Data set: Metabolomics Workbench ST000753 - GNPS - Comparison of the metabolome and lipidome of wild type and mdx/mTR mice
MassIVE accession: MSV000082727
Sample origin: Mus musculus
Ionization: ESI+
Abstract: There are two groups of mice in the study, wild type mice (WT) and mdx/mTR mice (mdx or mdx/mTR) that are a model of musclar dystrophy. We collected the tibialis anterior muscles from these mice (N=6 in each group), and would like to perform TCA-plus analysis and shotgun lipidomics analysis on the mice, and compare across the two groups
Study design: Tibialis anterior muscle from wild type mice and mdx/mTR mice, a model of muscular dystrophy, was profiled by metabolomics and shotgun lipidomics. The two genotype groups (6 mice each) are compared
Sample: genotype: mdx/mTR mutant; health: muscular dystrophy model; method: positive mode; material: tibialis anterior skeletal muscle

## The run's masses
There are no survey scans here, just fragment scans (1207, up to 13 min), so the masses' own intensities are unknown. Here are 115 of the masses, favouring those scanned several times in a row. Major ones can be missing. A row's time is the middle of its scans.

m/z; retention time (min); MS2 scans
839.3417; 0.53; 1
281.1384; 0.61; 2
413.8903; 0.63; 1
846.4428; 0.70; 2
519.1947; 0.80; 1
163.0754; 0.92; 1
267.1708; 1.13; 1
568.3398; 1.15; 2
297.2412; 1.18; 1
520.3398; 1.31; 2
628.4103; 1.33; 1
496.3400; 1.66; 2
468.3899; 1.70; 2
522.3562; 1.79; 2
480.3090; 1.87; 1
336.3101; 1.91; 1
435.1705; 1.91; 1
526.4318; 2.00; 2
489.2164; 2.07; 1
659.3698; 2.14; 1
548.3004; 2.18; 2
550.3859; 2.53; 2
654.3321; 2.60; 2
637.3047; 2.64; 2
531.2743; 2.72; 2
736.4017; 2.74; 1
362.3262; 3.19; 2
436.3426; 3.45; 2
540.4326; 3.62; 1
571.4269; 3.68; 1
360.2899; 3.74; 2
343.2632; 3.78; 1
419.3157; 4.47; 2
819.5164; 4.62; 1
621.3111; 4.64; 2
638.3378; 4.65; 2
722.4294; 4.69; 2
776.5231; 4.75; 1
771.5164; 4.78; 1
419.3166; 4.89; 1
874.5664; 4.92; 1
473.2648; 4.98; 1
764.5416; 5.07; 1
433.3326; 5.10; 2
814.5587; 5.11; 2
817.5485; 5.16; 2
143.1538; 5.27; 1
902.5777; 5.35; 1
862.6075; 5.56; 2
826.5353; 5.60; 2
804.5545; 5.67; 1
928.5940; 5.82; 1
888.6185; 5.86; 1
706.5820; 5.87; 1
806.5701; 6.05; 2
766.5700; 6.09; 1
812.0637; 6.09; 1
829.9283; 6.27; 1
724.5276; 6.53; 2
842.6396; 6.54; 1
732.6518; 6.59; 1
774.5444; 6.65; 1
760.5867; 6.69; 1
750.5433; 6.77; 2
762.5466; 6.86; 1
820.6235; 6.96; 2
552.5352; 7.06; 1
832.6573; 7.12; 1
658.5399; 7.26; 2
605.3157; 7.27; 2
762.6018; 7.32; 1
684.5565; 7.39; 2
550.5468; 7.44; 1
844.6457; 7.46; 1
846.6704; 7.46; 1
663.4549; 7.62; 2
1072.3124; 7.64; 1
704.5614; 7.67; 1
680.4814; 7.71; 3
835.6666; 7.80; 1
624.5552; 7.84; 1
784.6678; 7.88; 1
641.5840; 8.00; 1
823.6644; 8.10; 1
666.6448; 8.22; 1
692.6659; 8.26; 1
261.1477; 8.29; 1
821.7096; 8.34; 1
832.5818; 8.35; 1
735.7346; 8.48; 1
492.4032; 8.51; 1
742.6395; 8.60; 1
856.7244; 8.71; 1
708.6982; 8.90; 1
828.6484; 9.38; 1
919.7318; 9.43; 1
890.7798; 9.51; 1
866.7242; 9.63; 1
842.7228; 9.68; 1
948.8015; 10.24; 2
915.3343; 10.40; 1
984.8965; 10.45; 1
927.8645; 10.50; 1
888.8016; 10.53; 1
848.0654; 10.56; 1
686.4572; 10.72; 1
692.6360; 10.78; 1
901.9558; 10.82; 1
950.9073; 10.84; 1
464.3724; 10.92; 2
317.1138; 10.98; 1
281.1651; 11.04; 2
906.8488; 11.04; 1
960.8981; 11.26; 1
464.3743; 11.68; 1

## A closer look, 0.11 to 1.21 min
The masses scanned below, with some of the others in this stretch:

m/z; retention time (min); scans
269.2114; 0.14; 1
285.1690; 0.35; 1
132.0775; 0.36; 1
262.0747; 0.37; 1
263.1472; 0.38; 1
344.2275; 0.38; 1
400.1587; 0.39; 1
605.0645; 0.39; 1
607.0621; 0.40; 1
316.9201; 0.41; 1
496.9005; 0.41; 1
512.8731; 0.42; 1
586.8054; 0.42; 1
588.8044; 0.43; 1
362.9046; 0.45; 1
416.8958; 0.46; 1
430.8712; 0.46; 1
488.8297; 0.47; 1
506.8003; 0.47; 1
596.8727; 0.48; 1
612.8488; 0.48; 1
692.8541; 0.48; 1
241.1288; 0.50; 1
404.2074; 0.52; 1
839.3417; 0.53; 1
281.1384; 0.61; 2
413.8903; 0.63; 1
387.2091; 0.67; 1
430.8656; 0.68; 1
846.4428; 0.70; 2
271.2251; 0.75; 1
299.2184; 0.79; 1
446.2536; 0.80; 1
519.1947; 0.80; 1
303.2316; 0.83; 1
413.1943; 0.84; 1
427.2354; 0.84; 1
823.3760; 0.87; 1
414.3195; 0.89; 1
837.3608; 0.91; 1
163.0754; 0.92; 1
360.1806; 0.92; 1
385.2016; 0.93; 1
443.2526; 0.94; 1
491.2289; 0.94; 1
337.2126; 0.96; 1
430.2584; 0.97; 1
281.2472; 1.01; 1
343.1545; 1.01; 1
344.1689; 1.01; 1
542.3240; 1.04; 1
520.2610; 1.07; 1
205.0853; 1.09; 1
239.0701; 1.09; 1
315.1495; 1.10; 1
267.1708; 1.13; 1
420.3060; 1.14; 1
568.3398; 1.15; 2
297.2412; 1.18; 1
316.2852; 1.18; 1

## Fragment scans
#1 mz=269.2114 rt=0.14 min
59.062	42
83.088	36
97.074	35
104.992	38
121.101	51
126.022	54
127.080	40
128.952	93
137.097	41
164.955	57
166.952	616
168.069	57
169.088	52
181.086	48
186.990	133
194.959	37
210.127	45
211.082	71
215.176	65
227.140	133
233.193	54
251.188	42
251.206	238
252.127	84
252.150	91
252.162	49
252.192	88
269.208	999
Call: Small ions: 137.097 C9H13O+, 121.101 C9H13+. No formula scored well. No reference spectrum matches.

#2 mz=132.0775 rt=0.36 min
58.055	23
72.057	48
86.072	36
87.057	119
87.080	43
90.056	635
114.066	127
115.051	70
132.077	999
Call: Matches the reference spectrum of Creatine. Formula C4H9N3O2, ion [M+H]+, structure CN(CC(=O)O)C(=N)N.
Assigned peaks: 90.056 C3H8NO2+; 114.066 C4H8N3O+; 132.077 C4H10N3O2+ precursor

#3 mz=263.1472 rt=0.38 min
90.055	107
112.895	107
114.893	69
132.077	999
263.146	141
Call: Comes out with scan 2, and the two masses fit one molecule, C4H9N3O2, as [M+H]+ there and [2M+H]+ here. So this ion is probably C8H19N6O4+.
Assigned peaks: 90.055 C3H8NO2+; 132.077 C4H10N3O2+; 263.146 C8H19N6O4+ precursor

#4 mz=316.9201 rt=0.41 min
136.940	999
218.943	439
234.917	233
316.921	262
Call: Probably not a sample metabolite as such: salt cluster ion, C4H9O8PNaK2+. (p = 0.97)

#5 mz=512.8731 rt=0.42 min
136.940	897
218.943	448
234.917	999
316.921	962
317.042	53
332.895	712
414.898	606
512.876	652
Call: Likely inorganic or metal-containing ion. (p = 0.80)

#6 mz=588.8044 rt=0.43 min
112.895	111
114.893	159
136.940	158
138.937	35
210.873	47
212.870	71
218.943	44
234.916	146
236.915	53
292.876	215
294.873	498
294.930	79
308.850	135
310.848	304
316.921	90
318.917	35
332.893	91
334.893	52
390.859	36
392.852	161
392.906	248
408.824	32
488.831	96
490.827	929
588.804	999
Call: Likely inorganic or metal-containing ion. (p = 0.80)

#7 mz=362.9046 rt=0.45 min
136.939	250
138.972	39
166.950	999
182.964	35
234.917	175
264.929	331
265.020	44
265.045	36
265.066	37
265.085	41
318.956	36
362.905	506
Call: Likely inorganic or metal-containing ion. (p = 0.80)

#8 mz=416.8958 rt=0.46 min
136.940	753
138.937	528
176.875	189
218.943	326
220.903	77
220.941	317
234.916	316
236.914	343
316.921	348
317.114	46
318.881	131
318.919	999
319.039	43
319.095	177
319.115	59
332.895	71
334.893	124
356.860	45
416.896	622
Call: Likely inorganic or metal-containing ion. (p = 0.80)

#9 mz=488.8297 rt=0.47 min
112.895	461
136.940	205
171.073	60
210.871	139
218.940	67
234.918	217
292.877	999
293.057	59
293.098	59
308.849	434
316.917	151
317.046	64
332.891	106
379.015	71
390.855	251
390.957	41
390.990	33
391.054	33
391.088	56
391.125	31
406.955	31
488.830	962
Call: Likely inorganic or metal-containing ion. (p = 0.80)

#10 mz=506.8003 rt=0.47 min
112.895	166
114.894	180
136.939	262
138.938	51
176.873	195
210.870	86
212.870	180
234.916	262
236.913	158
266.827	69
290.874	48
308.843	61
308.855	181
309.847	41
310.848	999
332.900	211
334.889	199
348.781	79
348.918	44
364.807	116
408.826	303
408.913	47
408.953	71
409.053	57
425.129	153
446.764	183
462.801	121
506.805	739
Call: Likely inorganic or metal-containing ion. (p = 0.80)

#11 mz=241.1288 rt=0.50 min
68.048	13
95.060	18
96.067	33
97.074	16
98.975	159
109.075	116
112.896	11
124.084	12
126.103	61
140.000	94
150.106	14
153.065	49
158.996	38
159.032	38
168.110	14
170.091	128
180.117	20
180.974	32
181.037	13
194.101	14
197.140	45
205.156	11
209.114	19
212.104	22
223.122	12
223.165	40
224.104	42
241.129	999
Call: Small ions: 109.075 C6H9N2+, 95.060 C5H7N2+. No formula scored well. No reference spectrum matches.

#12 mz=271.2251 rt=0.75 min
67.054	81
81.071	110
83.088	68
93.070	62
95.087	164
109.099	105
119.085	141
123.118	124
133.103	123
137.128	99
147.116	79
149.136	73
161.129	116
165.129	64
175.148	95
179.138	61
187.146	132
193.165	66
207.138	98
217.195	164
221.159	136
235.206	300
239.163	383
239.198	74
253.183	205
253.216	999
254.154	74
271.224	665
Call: Small ions: 67.054 C5H7+. No formula scored well. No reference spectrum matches.

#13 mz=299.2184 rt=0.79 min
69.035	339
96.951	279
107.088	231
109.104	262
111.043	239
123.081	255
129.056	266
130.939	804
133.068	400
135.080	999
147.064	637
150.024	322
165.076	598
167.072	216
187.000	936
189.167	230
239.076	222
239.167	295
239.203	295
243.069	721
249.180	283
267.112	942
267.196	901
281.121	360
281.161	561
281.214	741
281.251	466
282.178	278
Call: No formula scored well. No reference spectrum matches.

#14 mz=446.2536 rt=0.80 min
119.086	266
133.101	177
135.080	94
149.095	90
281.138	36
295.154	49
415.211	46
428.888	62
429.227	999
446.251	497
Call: Neutral losses: NH3 to 429.227. Candidate ion formulas, none certain: C25H36NO6+ 0.66. The first would be C25H32O6 as [M+NH4]+. Under C25H36NO6+: fragments: 429.227 C25H33O6+, 415.211 C24H31O6+, 295.154 C16H23O5+, 149.095 C10H13O+, 135.080 C9H11O+, 133.101 C10H13+, 119.086 C9H11+. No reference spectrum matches.

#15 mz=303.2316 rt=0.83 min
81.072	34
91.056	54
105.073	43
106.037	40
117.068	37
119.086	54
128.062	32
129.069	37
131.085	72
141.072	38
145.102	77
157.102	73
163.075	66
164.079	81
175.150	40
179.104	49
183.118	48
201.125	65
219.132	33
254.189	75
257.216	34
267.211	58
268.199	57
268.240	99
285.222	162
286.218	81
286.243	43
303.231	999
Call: Ion formula C20H31O2+; adduct and structure open.

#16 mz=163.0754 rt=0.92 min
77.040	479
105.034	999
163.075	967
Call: Best ion formula, uncertain: C10H11O2+. The call may need more than this one scan. (p = 0.82).
Assigned peaks: 105.034 C7H5O+; 163.075 C10H11O2+ precursor
Ranked candidates for C10H10O2 [M+H]+: Allyl benzoate, C=CCOC(=O)c1ccccc1: 0.23; Benzoylacetone, CC(=O)CC(=O)c1ccccc1: 0.05; cyclopropyl benzoate, O=C(OC1CC1)c1ccccc1: 0.03; something else: 0.69

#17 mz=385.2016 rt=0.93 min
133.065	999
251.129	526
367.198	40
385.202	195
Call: Likely formula C23H28O5 ([M+H]+, ion C23H29O5+). (p = 0.85).
Assigned peaks: 133.065 C9H9O+; 251.129 C14H19O4+; 385.202 C23H29O5+ precursor

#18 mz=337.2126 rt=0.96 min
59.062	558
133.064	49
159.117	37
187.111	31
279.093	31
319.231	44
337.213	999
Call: Best ion formula, uncertain: C18H34KO3+. This ion alone may not settle the call.

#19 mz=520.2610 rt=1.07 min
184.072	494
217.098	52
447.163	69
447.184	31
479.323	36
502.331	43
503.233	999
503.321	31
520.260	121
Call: Neutral losses: NH3 to 503.233. Candidate ion formulas, none certain: C33H34N3O3+ 0.22; C27H36F2N3O5+ 0.14. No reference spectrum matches.

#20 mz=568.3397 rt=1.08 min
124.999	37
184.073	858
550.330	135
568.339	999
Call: A weak lead: LPC 22:6, C30H50NO7P, [M+H]+. (p = 0.58).
Assigned peaks: 124.999 C2H6O4P+; 184.073 C5H15NO4P+; 550.330 C30H49NO6P+; 568.339 C30H51NO7P+ precursor

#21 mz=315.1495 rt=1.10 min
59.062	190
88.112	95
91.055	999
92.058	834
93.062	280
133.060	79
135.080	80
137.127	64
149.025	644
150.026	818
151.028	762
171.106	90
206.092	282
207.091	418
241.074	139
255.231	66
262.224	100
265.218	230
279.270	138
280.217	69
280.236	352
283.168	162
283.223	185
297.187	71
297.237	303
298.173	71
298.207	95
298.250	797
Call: Small ions: 91.055 C7H7+, 88.112 C5H14N+. Often a marker: 91.055 (benzyl or tropylium); isomers are possible. No formula scored well. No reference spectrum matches.

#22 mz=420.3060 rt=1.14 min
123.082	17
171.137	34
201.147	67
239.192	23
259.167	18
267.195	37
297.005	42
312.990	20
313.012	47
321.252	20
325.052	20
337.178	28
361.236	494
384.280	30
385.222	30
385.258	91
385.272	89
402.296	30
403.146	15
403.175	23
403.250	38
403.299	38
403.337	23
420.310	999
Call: No formula scored well. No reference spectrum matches.

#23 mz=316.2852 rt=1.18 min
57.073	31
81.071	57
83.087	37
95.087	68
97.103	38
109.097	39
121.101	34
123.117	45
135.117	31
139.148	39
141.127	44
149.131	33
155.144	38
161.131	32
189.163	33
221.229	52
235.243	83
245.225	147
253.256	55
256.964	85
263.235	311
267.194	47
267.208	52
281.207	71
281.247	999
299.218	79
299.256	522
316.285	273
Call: Neutral losses: H2O + NH3 to 281.247. Small ions: 81.071 C6H9+. No formula scored well. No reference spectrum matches.

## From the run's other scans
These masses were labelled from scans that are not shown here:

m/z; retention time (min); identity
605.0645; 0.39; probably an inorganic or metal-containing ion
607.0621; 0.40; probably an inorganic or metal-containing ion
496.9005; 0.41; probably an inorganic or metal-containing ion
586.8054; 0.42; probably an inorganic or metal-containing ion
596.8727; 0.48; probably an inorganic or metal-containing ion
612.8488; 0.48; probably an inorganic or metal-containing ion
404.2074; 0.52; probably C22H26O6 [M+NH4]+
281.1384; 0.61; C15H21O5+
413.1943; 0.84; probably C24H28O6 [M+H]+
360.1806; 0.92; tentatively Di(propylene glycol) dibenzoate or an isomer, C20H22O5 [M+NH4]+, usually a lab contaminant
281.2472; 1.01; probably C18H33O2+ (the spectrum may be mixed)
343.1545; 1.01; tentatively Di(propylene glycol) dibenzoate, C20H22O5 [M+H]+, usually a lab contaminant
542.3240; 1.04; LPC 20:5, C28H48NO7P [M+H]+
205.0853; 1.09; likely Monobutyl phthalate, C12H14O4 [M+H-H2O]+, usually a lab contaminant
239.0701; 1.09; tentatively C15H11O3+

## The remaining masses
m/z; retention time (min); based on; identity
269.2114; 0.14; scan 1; unknown
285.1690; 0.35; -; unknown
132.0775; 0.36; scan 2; putatively Creatine, C4H9N3O2 [M+H]+
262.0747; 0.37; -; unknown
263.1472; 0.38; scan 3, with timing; probably [2M+H]+ of the molecule that gives 132.0775 (putatively Creatine)
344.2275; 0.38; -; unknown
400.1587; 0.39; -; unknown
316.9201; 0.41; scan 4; probably a salt cluster ion
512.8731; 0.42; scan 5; probably an inorganic or metal-containing ion
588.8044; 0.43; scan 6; probably an inorganic or metal-containing ion
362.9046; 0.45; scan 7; probably an inorganic or metal-containing ion
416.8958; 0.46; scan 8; probably an inorganic or metal-containing ion
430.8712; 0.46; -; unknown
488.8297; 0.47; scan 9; probably an inorganic or metal-containing ion
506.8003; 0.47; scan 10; probably an inorganic or metal-containing ion
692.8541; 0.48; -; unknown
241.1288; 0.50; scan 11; unknown
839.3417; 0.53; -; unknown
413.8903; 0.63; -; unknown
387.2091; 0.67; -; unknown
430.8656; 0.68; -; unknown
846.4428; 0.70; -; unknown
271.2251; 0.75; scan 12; unknown
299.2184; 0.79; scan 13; unknown
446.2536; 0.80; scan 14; unknown
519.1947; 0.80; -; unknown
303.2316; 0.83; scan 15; probably C20H31O2+
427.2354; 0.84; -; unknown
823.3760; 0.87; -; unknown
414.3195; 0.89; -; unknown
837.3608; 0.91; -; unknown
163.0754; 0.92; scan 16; tentatively C10H11O2+
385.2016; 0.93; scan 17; probably C23H28O5 [M+H]+
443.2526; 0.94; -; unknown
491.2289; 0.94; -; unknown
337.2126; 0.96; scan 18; tentatively C18H34KO3+
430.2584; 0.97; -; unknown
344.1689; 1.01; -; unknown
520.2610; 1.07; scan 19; unknown
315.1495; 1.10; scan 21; unknown
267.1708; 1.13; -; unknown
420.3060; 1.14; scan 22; unknown
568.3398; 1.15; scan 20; tentatively LPC 22:6, C30H50NO7P [M+H]+
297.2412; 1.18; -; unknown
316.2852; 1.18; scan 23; unknown

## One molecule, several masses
- At 0.36 min, 2 masses probably come from one molecule, putatively Creatine (C4H9N3O2): 132.0775 [M+H]+ and 263.1472 [2M+H]+.